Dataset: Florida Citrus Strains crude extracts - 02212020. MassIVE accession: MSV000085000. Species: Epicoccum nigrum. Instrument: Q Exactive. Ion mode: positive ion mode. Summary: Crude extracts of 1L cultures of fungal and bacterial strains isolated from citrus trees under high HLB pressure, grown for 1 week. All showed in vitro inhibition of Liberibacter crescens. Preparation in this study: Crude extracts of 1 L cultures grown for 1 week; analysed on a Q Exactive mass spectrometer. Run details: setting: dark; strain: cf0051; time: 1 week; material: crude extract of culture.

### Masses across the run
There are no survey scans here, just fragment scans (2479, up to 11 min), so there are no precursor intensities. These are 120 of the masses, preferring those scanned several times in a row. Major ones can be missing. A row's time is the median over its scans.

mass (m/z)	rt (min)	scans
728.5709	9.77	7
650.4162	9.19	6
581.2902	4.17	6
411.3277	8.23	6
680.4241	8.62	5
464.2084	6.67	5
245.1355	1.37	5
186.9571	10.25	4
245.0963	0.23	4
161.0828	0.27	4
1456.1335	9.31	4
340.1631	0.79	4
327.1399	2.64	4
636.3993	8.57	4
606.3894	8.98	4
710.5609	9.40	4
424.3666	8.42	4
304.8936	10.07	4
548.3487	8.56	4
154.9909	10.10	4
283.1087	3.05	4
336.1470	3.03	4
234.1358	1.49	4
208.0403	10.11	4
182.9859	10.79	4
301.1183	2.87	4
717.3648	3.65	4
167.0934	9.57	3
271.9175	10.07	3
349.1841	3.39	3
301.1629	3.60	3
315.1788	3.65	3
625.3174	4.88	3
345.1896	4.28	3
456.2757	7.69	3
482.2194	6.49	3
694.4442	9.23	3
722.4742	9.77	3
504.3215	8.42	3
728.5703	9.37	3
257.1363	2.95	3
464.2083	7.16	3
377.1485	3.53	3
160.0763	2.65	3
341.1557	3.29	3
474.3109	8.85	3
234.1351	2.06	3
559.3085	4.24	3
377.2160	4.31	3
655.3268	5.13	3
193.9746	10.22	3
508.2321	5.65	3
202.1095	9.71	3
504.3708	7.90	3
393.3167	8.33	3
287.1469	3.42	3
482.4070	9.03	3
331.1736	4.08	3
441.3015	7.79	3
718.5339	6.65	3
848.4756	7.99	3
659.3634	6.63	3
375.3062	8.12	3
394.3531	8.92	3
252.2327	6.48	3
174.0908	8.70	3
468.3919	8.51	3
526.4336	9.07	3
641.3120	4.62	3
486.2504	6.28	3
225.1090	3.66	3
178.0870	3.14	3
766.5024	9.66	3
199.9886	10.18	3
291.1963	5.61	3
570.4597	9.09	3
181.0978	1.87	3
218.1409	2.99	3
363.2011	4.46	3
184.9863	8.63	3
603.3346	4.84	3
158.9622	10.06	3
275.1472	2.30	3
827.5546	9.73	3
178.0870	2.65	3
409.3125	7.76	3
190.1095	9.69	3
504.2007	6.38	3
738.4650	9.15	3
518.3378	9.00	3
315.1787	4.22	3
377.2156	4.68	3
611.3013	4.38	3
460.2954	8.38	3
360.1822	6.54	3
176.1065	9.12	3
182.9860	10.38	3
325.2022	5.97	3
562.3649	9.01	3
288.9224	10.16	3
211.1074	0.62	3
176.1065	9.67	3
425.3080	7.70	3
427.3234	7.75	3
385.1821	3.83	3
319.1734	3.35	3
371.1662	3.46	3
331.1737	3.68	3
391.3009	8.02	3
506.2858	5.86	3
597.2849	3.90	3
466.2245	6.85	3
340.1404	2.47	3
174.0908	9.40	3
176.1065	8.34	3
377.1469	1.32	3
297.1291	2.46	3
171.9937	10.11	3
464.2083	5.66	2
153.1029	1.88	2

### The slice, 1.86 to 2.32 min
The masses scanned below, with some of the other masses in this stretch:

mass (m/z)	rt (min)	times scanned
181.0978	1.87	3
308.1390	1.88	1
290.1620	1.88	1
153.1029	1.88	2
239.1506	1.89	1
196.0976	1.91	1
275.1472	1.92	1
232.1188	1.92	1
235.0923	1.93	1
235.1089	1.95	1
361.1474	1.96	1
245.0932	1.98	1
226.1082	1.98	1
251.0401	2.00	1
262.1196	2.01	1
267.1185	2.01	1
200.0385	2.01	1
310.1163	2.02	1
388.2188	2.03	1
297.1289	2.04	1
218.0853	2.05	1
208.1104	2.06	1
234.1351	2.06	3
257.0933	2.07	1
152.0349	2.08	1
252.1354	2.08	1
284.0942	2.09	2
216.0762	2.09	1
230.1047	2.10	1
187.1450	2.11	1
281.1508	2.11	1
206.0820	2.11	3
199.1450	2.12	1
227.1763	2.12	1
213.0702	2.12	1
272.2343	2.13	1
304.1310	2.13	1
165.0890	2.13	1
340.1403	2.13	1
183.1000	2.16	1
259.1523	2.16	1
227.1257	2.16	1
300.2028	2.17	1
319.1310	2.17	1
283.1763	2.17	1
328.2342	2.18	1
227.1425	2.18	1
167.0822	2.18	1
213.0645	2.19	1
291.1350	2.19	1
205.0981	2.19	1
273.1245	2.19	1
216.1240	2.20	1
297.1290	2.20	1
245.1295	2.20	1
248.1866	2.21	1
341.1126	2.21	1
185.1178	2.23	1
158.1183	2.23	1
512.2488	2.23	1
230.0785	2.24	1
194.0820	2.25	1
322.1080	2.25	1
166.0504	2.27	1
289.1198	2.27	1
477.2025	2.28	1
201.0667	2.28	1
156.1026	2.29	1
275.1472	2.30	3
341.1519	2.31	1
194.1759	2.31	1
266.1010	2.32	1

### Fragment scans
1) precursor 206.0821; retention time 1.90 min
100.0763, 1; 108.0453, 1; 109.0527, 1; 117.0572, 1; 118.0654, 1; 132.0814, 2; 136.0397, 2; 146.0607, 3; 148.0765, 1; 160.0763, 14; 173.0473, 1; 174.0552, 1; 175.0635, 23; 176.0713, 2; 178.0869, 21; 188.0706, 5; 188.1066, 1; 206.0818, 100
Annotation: C11H12NO3+; most likely C11H11NO3 as [M+H]+. No structure assigned.
Fragment ions:
  108.0453 C6H6NO+ (loss of C5H6O2)
  118.0654 C8H8N+ (loss of C3H4O3)
  132.0814 C9H10N+ (loss of C2H2O3)
  136.0397 C7H6NO2+ (loss of C4H6O)
  146.0607 C9H8NO+ (loss of C2H4O2)
  148.0765 C9H10NO+ (loss of C2H2O2)
  160.0763 C10H10NO+ (loss of CH2O2)
  175.0635 C10H9NO2+•
  176.0713 C10H10NO2+ (loss of CH2O)
  178.0869 C10H12NO2+ (loss of CO)
  206.0818 C11H12NO3+ (precursor)

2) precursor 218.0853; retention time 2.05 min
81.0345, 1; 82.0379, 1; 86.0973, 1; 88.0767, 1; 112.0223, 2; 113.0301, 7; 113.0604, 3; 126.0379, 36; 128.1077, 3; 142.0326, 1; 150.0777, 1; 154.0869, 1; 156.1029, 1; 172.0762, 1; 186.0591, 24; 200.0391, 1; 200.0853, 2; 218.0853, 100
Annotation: Best ion formula, uncertain: C9H16NO3S+.
Fragment ions:
  112.0223 C5H6NS+ (loss of C4H10O3)
  113.0604 C6H9O2+ (loss of C3H7NOS)
  126.0379 C6H8NS+ (loss of C3H8O3)
  128.1077 C7H14NO+ (loss of C2H2O2S)
  186.0591 C8H12NO2S+ (loss of CH4O)
  218.0853 C9H16NO3S+ (precursor)

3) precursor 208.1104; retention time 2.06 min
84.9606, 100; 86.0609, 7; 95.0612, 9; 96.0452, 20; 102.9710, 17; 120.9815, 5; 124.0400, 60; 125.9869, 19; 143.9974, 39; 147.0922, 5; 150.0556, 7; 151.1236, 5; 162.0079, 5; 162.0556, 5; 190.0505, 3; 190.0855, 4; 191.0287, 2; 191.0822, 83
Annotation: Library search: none. No formula scored well. Small ions: 147.0922 C9H11N2+, 124.0400 C6H6NO2+, 96.0452 C5H6NO+, 95.0612 C5H7N2+, 86.0609 C4H8NO+.

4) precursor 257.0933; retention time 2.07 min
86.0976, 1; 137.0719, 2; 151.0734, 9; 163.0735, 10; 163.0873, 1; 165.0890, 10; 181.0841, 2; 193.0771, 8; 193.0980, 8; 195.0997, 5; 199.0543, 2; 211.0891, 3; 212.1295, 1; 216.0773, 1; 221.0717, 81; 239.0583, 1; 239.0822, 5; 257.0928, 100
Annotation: C14H13N2O3+; most likely C14H12N2O3 as [M+H]+. No structure assigned.
Fragment ions:
  193.0771 C13H9N2+ (loss of CH2O2 + H2O)
  221.0717 C14H9N2O+ (loss of 2 H2O)
  239.0822 C14H11N2O2+ (loss of H2O)
  257.0928 C14H13N2O3+ (precursor)

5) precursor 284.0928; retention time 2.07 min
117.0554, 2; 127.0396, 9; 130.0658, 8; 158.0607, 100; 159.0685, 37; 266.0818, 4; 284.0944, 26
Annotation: C16H14NO4+; most likely C16H13NO4 as [M+H]+. No structure assigned.
Fragment ions:
  127.0396 C6H7O3+ (loss of C10H7NO)
  130.0658 C9H8N+ (loss of C7H6O4)
  158.0607 C10H8NO+ (loss of C6H6O3)
  159.0685 C10H9NO+•
  266.0818 C16H12NO3+ (loss of H2O)
  284.0944 C16H14NO4+ (precursor)

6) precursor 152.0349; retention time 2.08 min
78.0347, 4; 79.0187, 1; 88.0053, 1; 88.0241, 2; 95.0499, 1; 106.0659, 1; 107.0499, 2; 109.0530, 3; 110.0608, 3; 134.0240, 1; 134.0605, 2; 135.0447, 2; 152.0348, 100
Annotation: C7H6NO3+; most likely C7H5NO3 as [M+H]+. No structure assigned.

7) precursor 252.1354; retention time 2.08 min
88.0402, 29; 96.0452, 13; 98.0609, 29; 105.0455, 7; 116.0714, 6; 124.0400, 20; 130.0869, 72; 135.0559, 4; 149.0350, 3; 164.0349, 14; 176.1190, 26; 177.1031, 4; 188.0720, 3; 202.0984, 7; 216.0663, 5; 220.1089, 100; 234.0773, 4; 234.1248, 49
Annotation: C12H18N3O3+; most likely C12H17N3O3 as [M+H]+. No structure assigned.
Fragment ions:
  88.0402 C3H6NO2+ (loss of C9H12N2O)
  96.0452 C5H6NO+ (loss of C7H12N2O2)
  98.0609 C5H8NO+ (loss of C7H10N2O2)
  105.0455 C6H5N2+ (loss of C6H13NO3)
  116.0714 C5H10NO2+ (loss of C7H8N2O)
  124.0400 C6H6NO2+ (loss of C6H12N2O)
  130.0869 C6H12NO2+ (loss of C6H6N2O)
  135.0559 C7H7N2O+ (loss of C5H11NO2)
  164.0349 C8H6NO3+ (loss of C4H12N2)
  176.1190 C10H14N3+ (loss of C2H4O3)
  177.1031 C10H13N2O+ (loss of C2H5NO2)
  202.0984 C11H12N3O+
  220.1089 C11H14N3O2+ (loss of CH4O)
  234.1248 C12H16N3O2+ (loss of H2O)

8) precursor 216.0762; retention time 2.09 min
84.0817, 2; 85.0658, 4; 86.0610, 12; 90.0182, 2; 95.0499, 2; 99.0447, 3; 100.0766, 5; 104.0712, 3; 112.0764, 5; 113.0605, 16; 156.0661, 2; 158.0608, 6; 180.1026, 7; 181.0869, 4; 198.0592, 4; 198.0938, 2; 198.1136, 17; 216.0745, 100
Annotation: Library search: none. No formula scored well. Small ions: 156.0661 C7H10NO3+, 113.0605 C6H9O2+, 112.0764 C6H10NO+, 104.0712 C4H10NO2+, 100.0766 C5H10NO+, 99.0447 C5H7O2+, 95.0499 C6H7O+, 86.0610 C4H8NO+, 85.0658 C5H9O+, 84.0817 C5H10N+.

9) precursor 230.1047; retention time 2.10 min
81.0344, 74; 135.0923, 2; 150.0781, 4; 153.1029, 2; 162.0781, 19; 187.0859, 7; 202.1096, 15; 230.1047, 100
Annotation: [M+H]+ of C11H11N5O; a weak lead is Cn1cnc2c(NCc3ccco3)ncnc21 or something close to it.
Fragment ions:
  81.0344 C5H5O+ (loss of C6H7N5)
  150.0781 C6H8N5+ (loss of C5H4O)
  162.0781 C7H8N5+ (loss of C4H4O)
  202.1096 C10H12N5+ (loss of CO)
  230.1047 C11H12N5O+ (precursor)
Structure candidates for C11H11N5O [M+H]+, most likely first:
  Cn1cnc2c(NCc3ccco3)ncnc21 17%
  other 83%

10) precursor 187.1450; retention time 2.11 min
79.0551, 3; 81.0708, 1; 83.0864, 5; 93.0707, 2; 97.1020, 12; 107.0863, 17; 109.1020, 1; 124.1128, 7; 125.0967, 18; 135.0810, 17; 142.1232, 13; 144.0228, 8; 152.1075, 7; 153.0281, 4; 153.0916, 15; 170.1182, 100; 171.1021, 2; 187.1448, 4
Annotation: The ion is C9H19N2O2+.
Fragment ions:
  83.0864 C6H11+ (loss of C3H8N2O2)
  97.1020 C7H13+ (loss of C2H6N2O2)
  107.0863 C8H11+
  124.1128 C8H14N+ (loss of CH5NO2)
  125.0967 C8H13O+ (loss of CH6N2O)
  142.1232 C8H16NO+ (loss of CH3NO)
  152.1075 C9H14NO+ (loss of H2O + NH3)
  170.1182 C9H16NO2+ (loss of NH3)
  187.1448 C9H19N2O2+ (precursor)
Structure candidates for C9H18N2O2 [M+H]+, most likely first:
  nonanediamide, NC(=O)CCCCCCCC(N)=O 37%
  other 63%

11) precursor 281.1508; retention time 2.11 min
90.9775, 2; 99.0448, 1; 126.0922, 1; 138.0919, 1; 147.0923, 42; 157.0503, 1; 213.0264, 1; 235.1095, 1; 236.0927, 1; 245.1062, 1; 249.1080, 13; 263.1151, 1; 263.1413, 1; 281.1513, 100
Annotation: Best ion formula, uncertain: C14H21N2O4+. This spectrum alone may not be enough to confirm it.
Fragment ions:
  147.0923 C9H11N2+ (loss of C5H10O4)
  281.1513 C14H21N2O4+ (precursor)

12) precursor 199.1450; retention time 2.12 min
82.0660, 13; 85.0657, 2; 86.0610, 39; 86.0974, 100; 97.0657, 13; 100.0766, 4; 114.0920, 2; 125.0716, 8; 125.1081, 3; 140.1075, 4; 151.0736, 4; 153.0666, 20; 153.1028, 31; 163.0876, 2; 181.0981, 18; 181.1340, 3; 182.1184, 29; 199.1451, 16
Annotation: The ion is C10H19N2O2+.
Fragment ions:
  82.0660 C5H8N+ (loss of C5H11NO2)
  86.0610 C4H8NO+ (loss of C6H11NO)
  86.0974 C5H12N+ (loss of C5H7NO2)
  97.0657 C6H9O+ (loss of C4H10N2O)
  125.0716 C6H9N2O+ (loss of C4H10O)
  153.1028 C8H13N2O+ (loss of C2H6O)
  182.1184 C10H16NO2+ (loss of NH3)
  199.1451 C10H19N2O2+ (precursor)

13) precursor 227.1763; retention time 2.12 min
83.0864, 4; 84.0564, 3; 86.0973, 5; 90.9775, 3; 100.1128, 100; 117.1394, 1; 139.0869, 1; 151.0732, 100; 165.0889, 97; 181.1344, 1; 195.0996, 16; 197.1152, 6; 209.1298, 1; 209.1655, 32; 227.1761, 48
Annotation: Best ion formula, uncertain: C12H23N2O2+. This spectrum alone may not be enough to confirm it. Much of the strong signal is not assigned to this ion.

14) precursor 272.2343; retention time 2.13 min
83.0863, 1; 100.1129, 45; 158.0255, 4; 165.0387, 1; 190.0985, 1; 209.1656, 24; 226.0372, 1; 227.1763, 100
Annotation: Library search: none. Tentative formulas, best first: C14H30N3O2+, score 0.77. The first would be C14H29N3O2 as [M+H]+. Assuming C14H30N3O2+: fragments: 227.1763 C12H23N2O2+, 209.1656 C12H21N2O+, 100.1129 C6H14N+. Neutral losses: C2H7N to 227.1763.

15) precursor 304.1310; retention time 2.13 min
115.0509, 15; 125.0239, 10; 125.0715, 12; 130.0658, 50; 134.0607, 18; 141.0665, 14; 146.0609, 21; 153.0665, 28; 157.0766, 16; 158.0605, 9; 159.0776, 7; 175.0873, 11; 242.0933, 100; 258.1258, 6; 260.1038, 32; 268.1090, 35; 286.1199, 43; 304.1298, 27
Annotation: [M+H]+ of C15H17N3O4; a weak lead is CC(O)C1NC(=O)C2CC3(O)c4ccccc4NC3N2C1=O or something close to it.
Fragment ions:
  115.0509 C4H7N2O2+ (loss of C11H11NO2)
  125.0239 C6H5O3+ (loss of C9H13N3O)
  125.0715 C6H9N2O+ (loss of C9H9NO3)
  130.0658 C9H8N+ (loss of C6H10N2O4)
  134.0607 C8H8NO+ (loss of C7H10N2O3)
  141.0665 C6H9N2O2+ (loss of C9H9NO2)
  146.0609 C9H8NO+ (loss of C6H10N2O3)
  153.0665 C7H9N2O2+ (loss of C8H9NO2)
  157.0766 C10H9N2+ (loss of C5H9NO4)
  158.0605 C10H8NO+ (loss of C5H10N2O3)
  159.0776 C6H11N2O3+ (loss of C9H7NO)
  175.0873 C10H11N2O+ (loss of C5H7NO3)
  242.0933 C13H12N3O2+ (loss of C2H6O2)
  258.1258 C14H16N3O2+ (loss of CH2O2)
  260.1038 C13H14N3O3+ (loss of C2H4O)
  268.1090 C15H14N3O2+ (loss of 2 H2O)
  286.1199 C15H16N3O3+ (loss of H2O)
  304.1298 C15H18N3O4+ (precursor)
Structure candidates for C15H17N3O4 [M+H]+, most likely first:
  CC(O)C1NC(=O)C2CC3(O)c4ccccc4NC3N2C1=O 36%
  other 64%

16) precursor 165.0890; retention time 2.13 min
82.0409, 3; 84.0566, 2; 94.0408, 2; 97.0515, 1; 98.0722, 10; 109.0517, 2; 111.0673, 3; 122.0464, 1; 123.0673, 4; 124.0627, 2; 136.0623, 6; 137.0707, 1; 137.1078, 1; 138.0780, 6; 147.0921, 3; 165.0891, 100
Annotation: C6H9N6+; most likely C6H8N6 as [M+H]+. No structure assigned.
Fragment ions:
  82.0409 C3H4N3+ (loss of C3H5N3)
  84.0566 C3H6N3+ (loss of C3H3N3)
  94.0408 C4H4N3+ (loss of C2H5N3)
  98.0722 C4H8N3+ (loss of C2HN3)
  109.0517 C4H5N4+ (loss of C2H4N2)
  111.0673 C4H7N4+ (loss of C2H2N2)
  123.0673 C5H7N4+ (loss of CH2N2)
  136.0623 C5H6N5+ (loss of CH3N)
  138.0780 C5H8N5+ (loss of HCN)
  165.0891 C6H9N6+ (precursor)

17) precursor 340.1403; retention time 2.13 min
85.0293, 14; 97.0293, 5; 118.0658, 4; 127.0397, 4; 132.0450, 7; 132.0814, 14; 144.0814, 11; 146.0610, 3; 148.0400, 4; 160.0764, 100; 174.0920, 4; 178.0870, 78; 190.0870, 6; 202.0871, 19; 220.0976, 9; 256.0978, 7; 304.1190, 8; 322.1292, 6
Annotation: C16H22NO7+; most likely C16H21NO7 as [M+H]+. No structure assigned.
Fragment ions:
  85.0293 C4H5O2+
  97.0293 C5H5O2+
  132.0450 C8H6NO+
  132.0814 C9H10N+
  144.0814 C10H10N+ (loss of C6H12O7)
  160.0764 C10H10NO+ (loss of C6H12O6)
  178.0870 C10H12NO2+ (loss of C6H10O5)
  190.0870 C11H12NO2+ (loss of C5H10O5)
  202.0871 C12H12NO2+ (loss of C4H10O5)
  220.0976 C12H14NO3+ (loss of C4H8O4)
  256.0978 C15H14NO3+
  304.1190 C16H18NO5+ (loss of 2 H2O)
  322.1292 C16H20NO6+ (loss of H2O)
Structure candidates for C16H21NO7 [M+H]+, most likely first:
  OCC1OC(N2c3ccccc3C3(O)CCOC23)C(O)C(O)C1O 32%
  other 68%

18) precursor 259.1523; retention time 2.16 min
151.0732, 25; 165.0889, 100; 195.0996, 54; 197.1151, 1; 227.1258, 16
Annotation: C9H19N6O3+; most likely C9H18N6O3 as [M+H]+. No structure assigned. Likely class: Triazines.
Fragment ions:
  165.0889 C6H9N6+
  195.0996 C7H11N6O+
  227.1258 C8H15N6O2+ (loss of CH4O)
Structure candidates for C9H18N6O3 [M+H]+, most likely first:
  COCNc1nc(NCOC)nc(NCOC)n1 45%
  COCNc1nc(N)nc(N(COC)COC)n1 24%
  other 31%

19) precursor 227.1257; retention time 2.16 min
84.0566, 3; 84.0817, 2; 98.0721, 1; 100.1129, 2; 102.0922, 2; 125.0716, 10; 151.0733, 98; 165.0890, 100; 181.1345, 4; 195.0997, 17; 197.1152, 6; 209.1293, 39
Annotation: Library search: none. No formula scored well. Neutral losses: CH4O to 195.0997.

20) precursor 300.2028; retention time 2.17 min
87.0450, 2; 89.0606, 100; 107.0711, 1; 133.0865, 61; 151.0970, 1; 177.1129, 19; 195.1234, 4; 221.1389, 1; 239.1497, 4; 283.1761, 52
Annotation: [M+NH4]+ of C12H26O7: Hexaethylene glycol, OCCOCCOCCOCCOCCOCCO. Likely class: Organooxygen compounds.
Fragment ions:
  89.0606 C4H9O2+
  133.0865 C6H13O3+
  283.1761 C12H27O7+ (loss of NH3)
Structure candidates for C12H26O7 [M+NH4]+, most likely first:
  Hexaethylene glycol, OCCOCCOCCOCCOCCOCCO 95%
  other 5%

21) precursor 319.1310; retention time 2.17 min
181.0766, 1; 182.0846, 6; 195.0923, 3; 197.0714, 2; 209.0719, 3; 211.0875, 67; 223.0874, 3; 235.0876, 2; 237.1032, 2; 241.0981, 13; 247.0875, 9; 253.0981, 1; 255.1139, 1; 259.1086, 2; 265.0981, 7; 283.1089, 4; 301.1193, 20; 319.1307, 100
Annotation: C16H19N2O5+; most likely C16H18N2O5 as [M+H]+. No structure assigned.
Fragment ions:
  195.0923 C13H11N2+ (loss of C3H8O5)
  209.0719 C13H9N2O+
  211.0875 C13H11N2O+ (loss of C3H8O4)
  223.0874 C14H11N2O+
  241.0981 C14H13N2O2+ (loss of C2H6O3)
  247.0875 C16H11N2O+
  265.0981 C16H13N2O2+ (loss of 3 H2O)
  283.1089 C16H15N2O3+ (loss of 2 H2O)
  301.1193 C16H17N2O4+ (loss of H2O)
  319.1307 C16H19N2O5+ (precursor)
Structure candidates for C16H18N2O5 [M+H]+, most likely first:
  1-(1H-perimidin-2-yl)pentane-1,2,3,4,5-pentol, OCC(O)C(O)C(O)C(O)C1=Nc2cccc3cccc(c23)N1 16%
  1-(9H-pyrido[3,4-b]indol-1-yl)pentane-1,2,3,4,5-pentol, OCC(O)C(O)C(O)C(O)c1nccc2c1[nH]c1ccccc12 (in silico) 13%
  1-(1H-benzo[f]benzimidazol-2-yl)pentane-1,2,3,4,5-pentol, OCC(O)C(O)C(O)C(O)c1nc2cc3ccccc3cc2[nH]1 13%
  OCc1cc2c([nH]c3ccccc32)c(C(O)C(O)C(O)CO)n1 6%
  other 52%

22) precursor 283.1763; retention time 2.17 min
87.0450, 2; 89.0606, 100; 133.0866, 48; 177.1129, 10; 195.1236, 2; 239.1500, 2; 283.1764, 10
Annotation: Comes out with scan 20, and together they fit one molecule, C12H26O7, as [M+NH4]+ there and [M+H]+ here. Hexaethylene glycol, C12H26O7, [M+H]+, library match (level 2). SMILES OCCOCCOCCOCCOCCOCCO. (Organooxygen compounds).
Fragment ions:
  87.0450 C4H7O2+
  89.0606 C4H9O2+ (loss of C8H18O5)
  133.0866 C6H13O3+ (loss of C6H14O4)
  177.1129 C8H17O4+ (loss of C4H10O3)
  195.1236 C8H19O5+ (loss of C4H8O2)
  239.1500 C10H23O6+ (loss of C2H4O)
  283.1764 C12H27O7+ (precursor)

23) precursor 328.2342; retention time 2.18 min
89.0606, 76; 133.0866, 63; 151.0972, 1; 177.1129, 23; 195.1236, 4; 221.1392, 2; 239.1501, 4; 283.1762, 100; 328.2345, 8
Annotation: Tentatively CCOCCOCCOCCOCCOCCOCCO (C14H30O7, [M+NH4]+). Likely class: Organooxygen compounds.
Fragment ions:
  89.0606 C4H9O2+
  133.0866 C6H13O3+
  177.1129 C8H17O4+
  283.1762 C12H27O7+ (loss of C2H7N)
  328.2345 C14H34NO7+ (precursor)
Structure candidates for C14H30O7 [M+NH4]+, most likely first:
  CCOCCOCCOCCOCCOCCOCCO 63%
  other 37%

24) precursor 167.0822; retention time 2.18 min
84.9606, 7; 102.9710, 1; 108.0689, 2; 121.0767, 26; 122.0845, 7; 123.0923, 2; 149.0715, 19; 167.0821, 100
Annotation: C8H11N2O2+; most likely C8H10N2O2 as [M+H]+. No structure assigned.
Fragment ions:
  121.0767 C7H9N2+ (loss of CH2O2)
  122.0845 C7H10N2+•
  123.0923 C7H11N2+ (loss of CO2)
  149.0715 C8H9N2O+ (loss of H2O)
  167.0821 C8H11N2O2+ (precursor)

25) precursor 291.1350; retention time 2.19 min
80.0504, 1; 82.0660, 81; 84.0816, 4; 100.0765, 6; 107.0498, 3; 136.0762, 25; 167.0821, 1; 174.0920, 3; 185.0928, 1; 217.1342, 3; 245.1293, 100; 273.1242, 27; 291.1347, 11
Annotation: C15H19N2O4+; most likely C15H18N2O4 as [M+H]+. No structure assigned. Likely class: Carboxylic acids and derivatives.
Fragment ions:
  82.0660 C5H8N+
  100.0765 C5H10NO+ (loss of C10H9NO3)
  136.0762 C8H10NO+ (loss of C7H9NO3)
  245.1293 C14H17N2O2+ (loss of CH2O2)
  273.1242 C15H17N2O3+ (loss of H2O)
  291.1347 C15H19N2O4+ (precursor)

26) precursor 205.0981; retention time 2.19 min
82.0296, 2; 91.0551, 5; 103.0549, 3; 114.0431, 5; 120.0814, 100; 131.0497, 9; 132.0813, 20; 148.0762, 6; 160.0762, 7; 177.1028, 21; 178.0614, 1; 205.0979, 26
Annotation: [M+H]+ of C11H12N2O2; a weak lead is O=C1CNC(=O)C(Cc2ccccc2)N1 or something close to it. Likely class: Carboxylic acids and derivatives.
Fragment ions:
  91.0551 C7H7+ (loss of C4H6N2O2)
  120.0814 C8H10N+ (loss of C3H3NO2)
  131.0497 C9H7O+ (loss of C2H6N2O)
  132.0813 C9H10N+ (loss of C2H3NO2)
  148.0762 C9H10NO+ (loss of C2H3NO)
  160.0762 C10H10NO+ (loss of CH3NO)
  177.1028 C10H13N2O+ (loss of CO)
  205.0979 C11H13N2O2+ (precursor)

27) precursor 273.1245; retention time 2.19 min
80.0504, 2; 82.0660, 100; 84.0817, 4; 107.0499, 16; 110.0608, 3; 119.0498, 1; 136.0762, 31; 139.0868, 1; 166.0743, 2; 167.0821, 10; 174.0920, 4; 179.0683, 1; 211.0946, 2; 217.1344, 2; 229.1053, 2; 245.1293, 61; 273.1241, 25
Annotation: Appears at about the same time as scan 25, and together they fit one molecule, C15H18N2O4, as [M+H]+ there and [M+H-H2O]+ here. That would make the ion C15H17N2O3+.
Fragment ions:
  82.0660 C5H8N+ (loss of C10H9NO3)
  107.0499 C7H7O+ (loss of C8H10N2O2)
  136.0762 C8H10NO+ (loss of C7H7NO2)
  167.0821 C8H11N2O2+ (loss of C7H6O)
  245.1293 C14H17N2O2+ (loss of CO)
  273.1241 C15H17N2O3+ (precursor)

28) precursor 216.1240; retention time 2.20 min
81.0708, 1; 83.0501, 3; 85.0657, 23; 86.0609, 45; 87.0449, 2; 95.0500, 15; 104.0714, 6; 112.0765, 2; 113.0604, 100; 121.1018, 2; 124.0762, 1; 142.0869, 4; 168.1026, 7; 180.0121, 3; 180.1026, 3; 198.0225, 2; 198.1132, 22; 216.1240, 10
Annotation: C10H18NO4+; most likely C10H17NO4 as [M+H]+. No structure assigned. Likely class: Carboxylic acids and derivatives.
Fragment ions:
  85.0657 C5H9O+ (loss of C5H9NO3)
  86.0609 C4H8NO+ (loss of C6H10O3)
  95.0500 C6H7O+ (loss of C4H11NO3)
  104.0714 C4H10NO2+ (loss of C6H8O2)
  113.0604 C6H9O2+ (loss of C4H9NO2)
  168.1026 C9H14NO2+ (loss of CH4O2)
  198.1132 C10H16NO3+ (loss of H2O)
  216.1240 C10H18NO4+ (precursor)
Structure candidates for C10H17NO4 [M+H]+, most likely first:
  Fuscoatramide, CC(=CC(=O)NCCCC(=O)O)CCO 48%
  CC(=O)CCCC(=O)NCCCC(=O)O (in silico) 4%
  other 48%

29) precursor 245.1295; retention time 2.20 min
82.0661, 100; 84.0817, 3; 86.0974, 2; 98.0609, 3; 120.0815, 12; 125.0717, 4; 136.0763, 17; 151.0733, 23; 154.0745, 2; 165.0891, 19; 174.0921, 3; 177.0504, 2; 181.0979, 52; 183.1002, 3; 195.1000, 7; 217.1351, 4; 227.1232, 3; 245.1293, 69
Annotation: Best ion formula, uncertain: C14H17N2O2+.
Fragment ions:
  82.0661 C5H8N+ (loss of C9H9NO2)
  120.0815 C8H10N+ (loss of C6H7NO2)
  125.0717 C6H9N2O+ (loss of C8H8O)
  136.0763 C8H10NO+ (loss of C6H7NO)
  181.0979 C9H13N2O2+ (loss of C5H4)
  245.1293 C14H17N2O2+ (precursor)

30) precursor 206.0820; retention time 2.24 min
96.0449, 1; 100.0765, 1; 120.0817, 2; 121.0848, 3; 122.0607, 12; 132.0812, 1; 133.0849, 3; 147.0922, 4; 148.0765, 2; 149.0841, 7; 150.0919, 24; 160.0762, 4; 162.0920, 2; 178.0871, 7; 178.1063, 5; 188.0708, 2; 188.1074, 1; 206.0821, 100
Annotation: C11H12NO3+; most likely C11H11NO3 as [M+H]+. No structure assigned.
Fragment ions:
  96.0449 C5H6NO+ (loss of C6H6O2)
  120.0817 C8H10N+ (loss of C3H2O3)
  122.0607 C7H8NO+ (loss of C4H4O2)
  132.0812 C9H10N+ (loss of C2H2O3)
  148.0765 C9H10NO+ (loss of C2H2O2)
  149.0841 C9H11NO+•
  150.0919 C9H12NO+ (loss of C2O2)
  160.0762 C10H10NO+ (loss of CH2O2)
  162.0920 C10H12NO+ (loss of CO2)
  178.0871 C10H12NO2+ (loss of CO)
  188.0708 C11H10NO2+ (loss of H2O)
  206.0821 C11H12NO3+ (precursor)

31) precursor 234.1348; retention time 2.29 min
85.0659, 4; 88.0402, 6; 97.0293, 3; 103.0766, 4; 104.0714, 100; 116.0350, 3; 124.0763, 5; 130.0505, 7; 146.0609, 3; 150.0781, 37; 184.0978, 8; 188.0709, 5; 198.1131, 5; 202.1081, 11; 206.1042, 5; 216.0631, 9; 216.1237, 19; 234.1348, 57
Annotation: The ion is C10H20NO5+. Likely class: Carboxylic acids and derivatives.
Fragment ions:
  88.0402 C3H6NO2+ (loss of C7H14O3)
  103.0766 C5H11O2+ (loss of C5H9NO3)
  104.0714 C4H10NO2+ (loss of C6H10O3)
  124.0763 C7H10NO+
  130.0505 C5H8NO3+ (loss of C5H12O2)
  184.0978 C9H14NO3+
  198.1131 C10H16NO3+ (loss of 2 H2O)
  202.1081 C9H16NO4+ (loss of CH4O)
  206.1042 C8H16NO5+ (loss of C2H4)
  216.1237 C10H18NO4+ (loss of H2O)
  234.1348 C10H20NO5+ (precursor)

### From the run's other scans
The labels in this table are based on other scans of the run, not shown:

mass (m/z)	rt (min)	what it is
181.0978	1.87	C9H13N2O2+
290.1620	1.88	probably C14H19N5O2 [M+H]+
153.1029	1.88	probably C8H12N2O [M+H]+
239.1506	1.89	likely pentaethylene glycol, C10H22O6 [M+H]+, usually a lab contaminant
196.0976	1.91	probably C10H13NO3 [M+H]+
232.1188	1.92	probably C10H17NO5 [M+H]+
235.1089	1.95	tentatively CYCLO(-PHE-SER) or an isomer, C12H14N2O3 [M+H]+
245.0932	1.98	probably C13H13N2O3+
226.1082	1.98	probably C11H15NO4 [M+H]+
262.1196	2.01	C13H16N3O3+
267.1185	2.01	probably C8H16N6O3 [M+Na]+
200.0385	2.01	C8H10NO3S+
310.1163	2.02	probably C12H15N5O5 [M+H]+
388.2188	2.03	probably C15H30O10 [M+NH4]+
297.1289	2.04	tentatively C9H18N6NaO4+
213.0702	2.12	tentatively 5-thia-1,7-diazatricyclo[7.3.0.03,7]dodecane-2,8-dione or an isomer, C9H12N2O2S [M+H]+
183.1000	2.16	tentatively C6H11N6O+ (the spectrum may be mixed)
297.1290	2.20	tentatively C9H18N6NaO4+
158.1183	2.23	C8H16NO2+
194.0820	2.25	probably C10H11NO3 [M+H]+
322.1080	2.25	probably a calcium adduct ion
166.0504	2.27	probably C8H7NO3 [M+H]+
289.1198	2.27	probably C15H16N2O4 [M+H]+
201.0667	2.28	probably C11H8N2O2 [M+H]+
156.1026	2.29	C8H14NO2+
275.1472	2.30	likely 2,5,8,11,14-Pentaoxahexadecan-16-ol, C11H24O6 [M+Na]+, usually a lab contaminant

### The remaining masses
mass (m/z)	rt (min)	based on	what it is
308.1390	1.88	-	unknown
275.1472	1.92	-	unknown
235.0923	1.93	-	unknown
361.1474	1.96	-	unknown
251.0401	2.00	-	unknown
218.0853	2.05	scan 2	tentatively C9H16NO3S+
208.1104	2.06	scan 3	unknown
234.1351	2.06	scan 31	C10H20NO5+
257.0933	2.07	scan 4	probably C14H12N2O3 [M+H]+
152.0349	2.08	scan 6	probably C7H5NO3 [M+H]+
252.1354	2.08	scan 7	probably C12H17N3O3 [M+H]+
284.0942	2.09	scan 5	probably C16H13NO4 [M+H]+
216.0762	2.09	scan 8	unknown
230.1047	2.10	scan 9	tentatively Cn1cnc2c(NCc3ccco3)ncnc21 or an isomer, C11H11N5O [M+H]+
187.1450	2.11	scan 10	C9H19N2O2+
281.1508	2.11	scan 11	tentatively C14H21N2O4+
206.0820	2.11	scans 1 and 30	probably C11H11NO3 [M+H]+
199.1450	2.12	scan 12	C10H19N2O2+
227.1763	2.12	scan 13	tentatively C12H23N2O2+ (the spectrum may be mixed)
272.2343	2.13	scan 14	unknown
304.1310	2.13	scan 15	tentatively CC(O)C1NC(=O)C2CC3(O)c4ccccc4NC3N2C1=O or an isomer, C15H17N3O4 [M+H]+
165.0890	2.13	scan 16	probably C6H8N6 [M+H]+
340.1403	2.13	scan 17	probably C16H21NO7 [M+H]+
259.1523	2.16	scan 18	probably C9H18N6O3 [M+H]+
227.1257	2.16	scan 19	unknown
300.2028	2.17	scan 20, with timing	probably [M+NH4]+ of the molecule that gives 283.1763 (putatively Hexaethylene glycol), usually a lab contaminant
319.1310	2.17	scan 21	probably C16H18N2O5 [M+H]+
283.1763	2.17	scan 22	putatively Hexaethylene glycol, C12H26O7 [M+H]+, usually a lab contaminant
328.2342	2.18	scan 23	tentatively CCOCCOCCOCCOCCOCCOCCO, C14H30O7 [M+NH4]+, usually a lab contaminant
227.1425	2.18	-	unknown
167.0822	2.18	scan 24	probably C8H10N2O2 [M+H]+
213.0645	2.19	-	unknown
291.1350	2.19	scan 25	probably C15H18N2O4 [M+H]+
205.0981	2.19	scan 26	tentatively O=C1CNC(=O)C(Cc2ccccc2)N1 or an isomer, C11H12N2O2 [M+H]+
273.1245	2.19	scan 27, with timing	probably [M+H-H2O]+ of the molecule that gives 291.1350 (C15H18N2O4)
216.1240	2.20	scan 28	probably C10H17NO4 [M+H]+
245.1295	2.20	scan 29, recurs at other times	tentatively C14H17N2O2+ (perhaps background, or a peak's tail)
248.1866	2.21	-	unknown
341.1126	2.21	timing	probably [M+Na]+ of the molecule that gives 319.1310 (C16H18N2O5)
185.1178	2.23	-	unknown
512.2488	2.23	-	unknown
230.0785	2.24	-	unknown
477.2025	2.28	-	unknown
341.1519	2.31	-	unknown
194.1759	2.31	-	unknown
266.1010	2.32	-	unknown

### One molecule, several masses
- At 2.17 min, 2 masses probably come from one molecule, C16H18N2O5: 319.1310 [M+H]+ and 341.1126 [M+Na]+.
- At 2.17 min, 2 masses probably come from one molecule, putatively Hexaethylene glycol (C12H26O7), usually a lab contaminant: 283.1763 [M+H]+ and 300.2028 [M+NH4]+.
- At 2.19 min, 2 masses probably come from one molecule, C15H18N2O4: 291.1350 [M+H]+ and 273.1245 [M+H-H2O]+.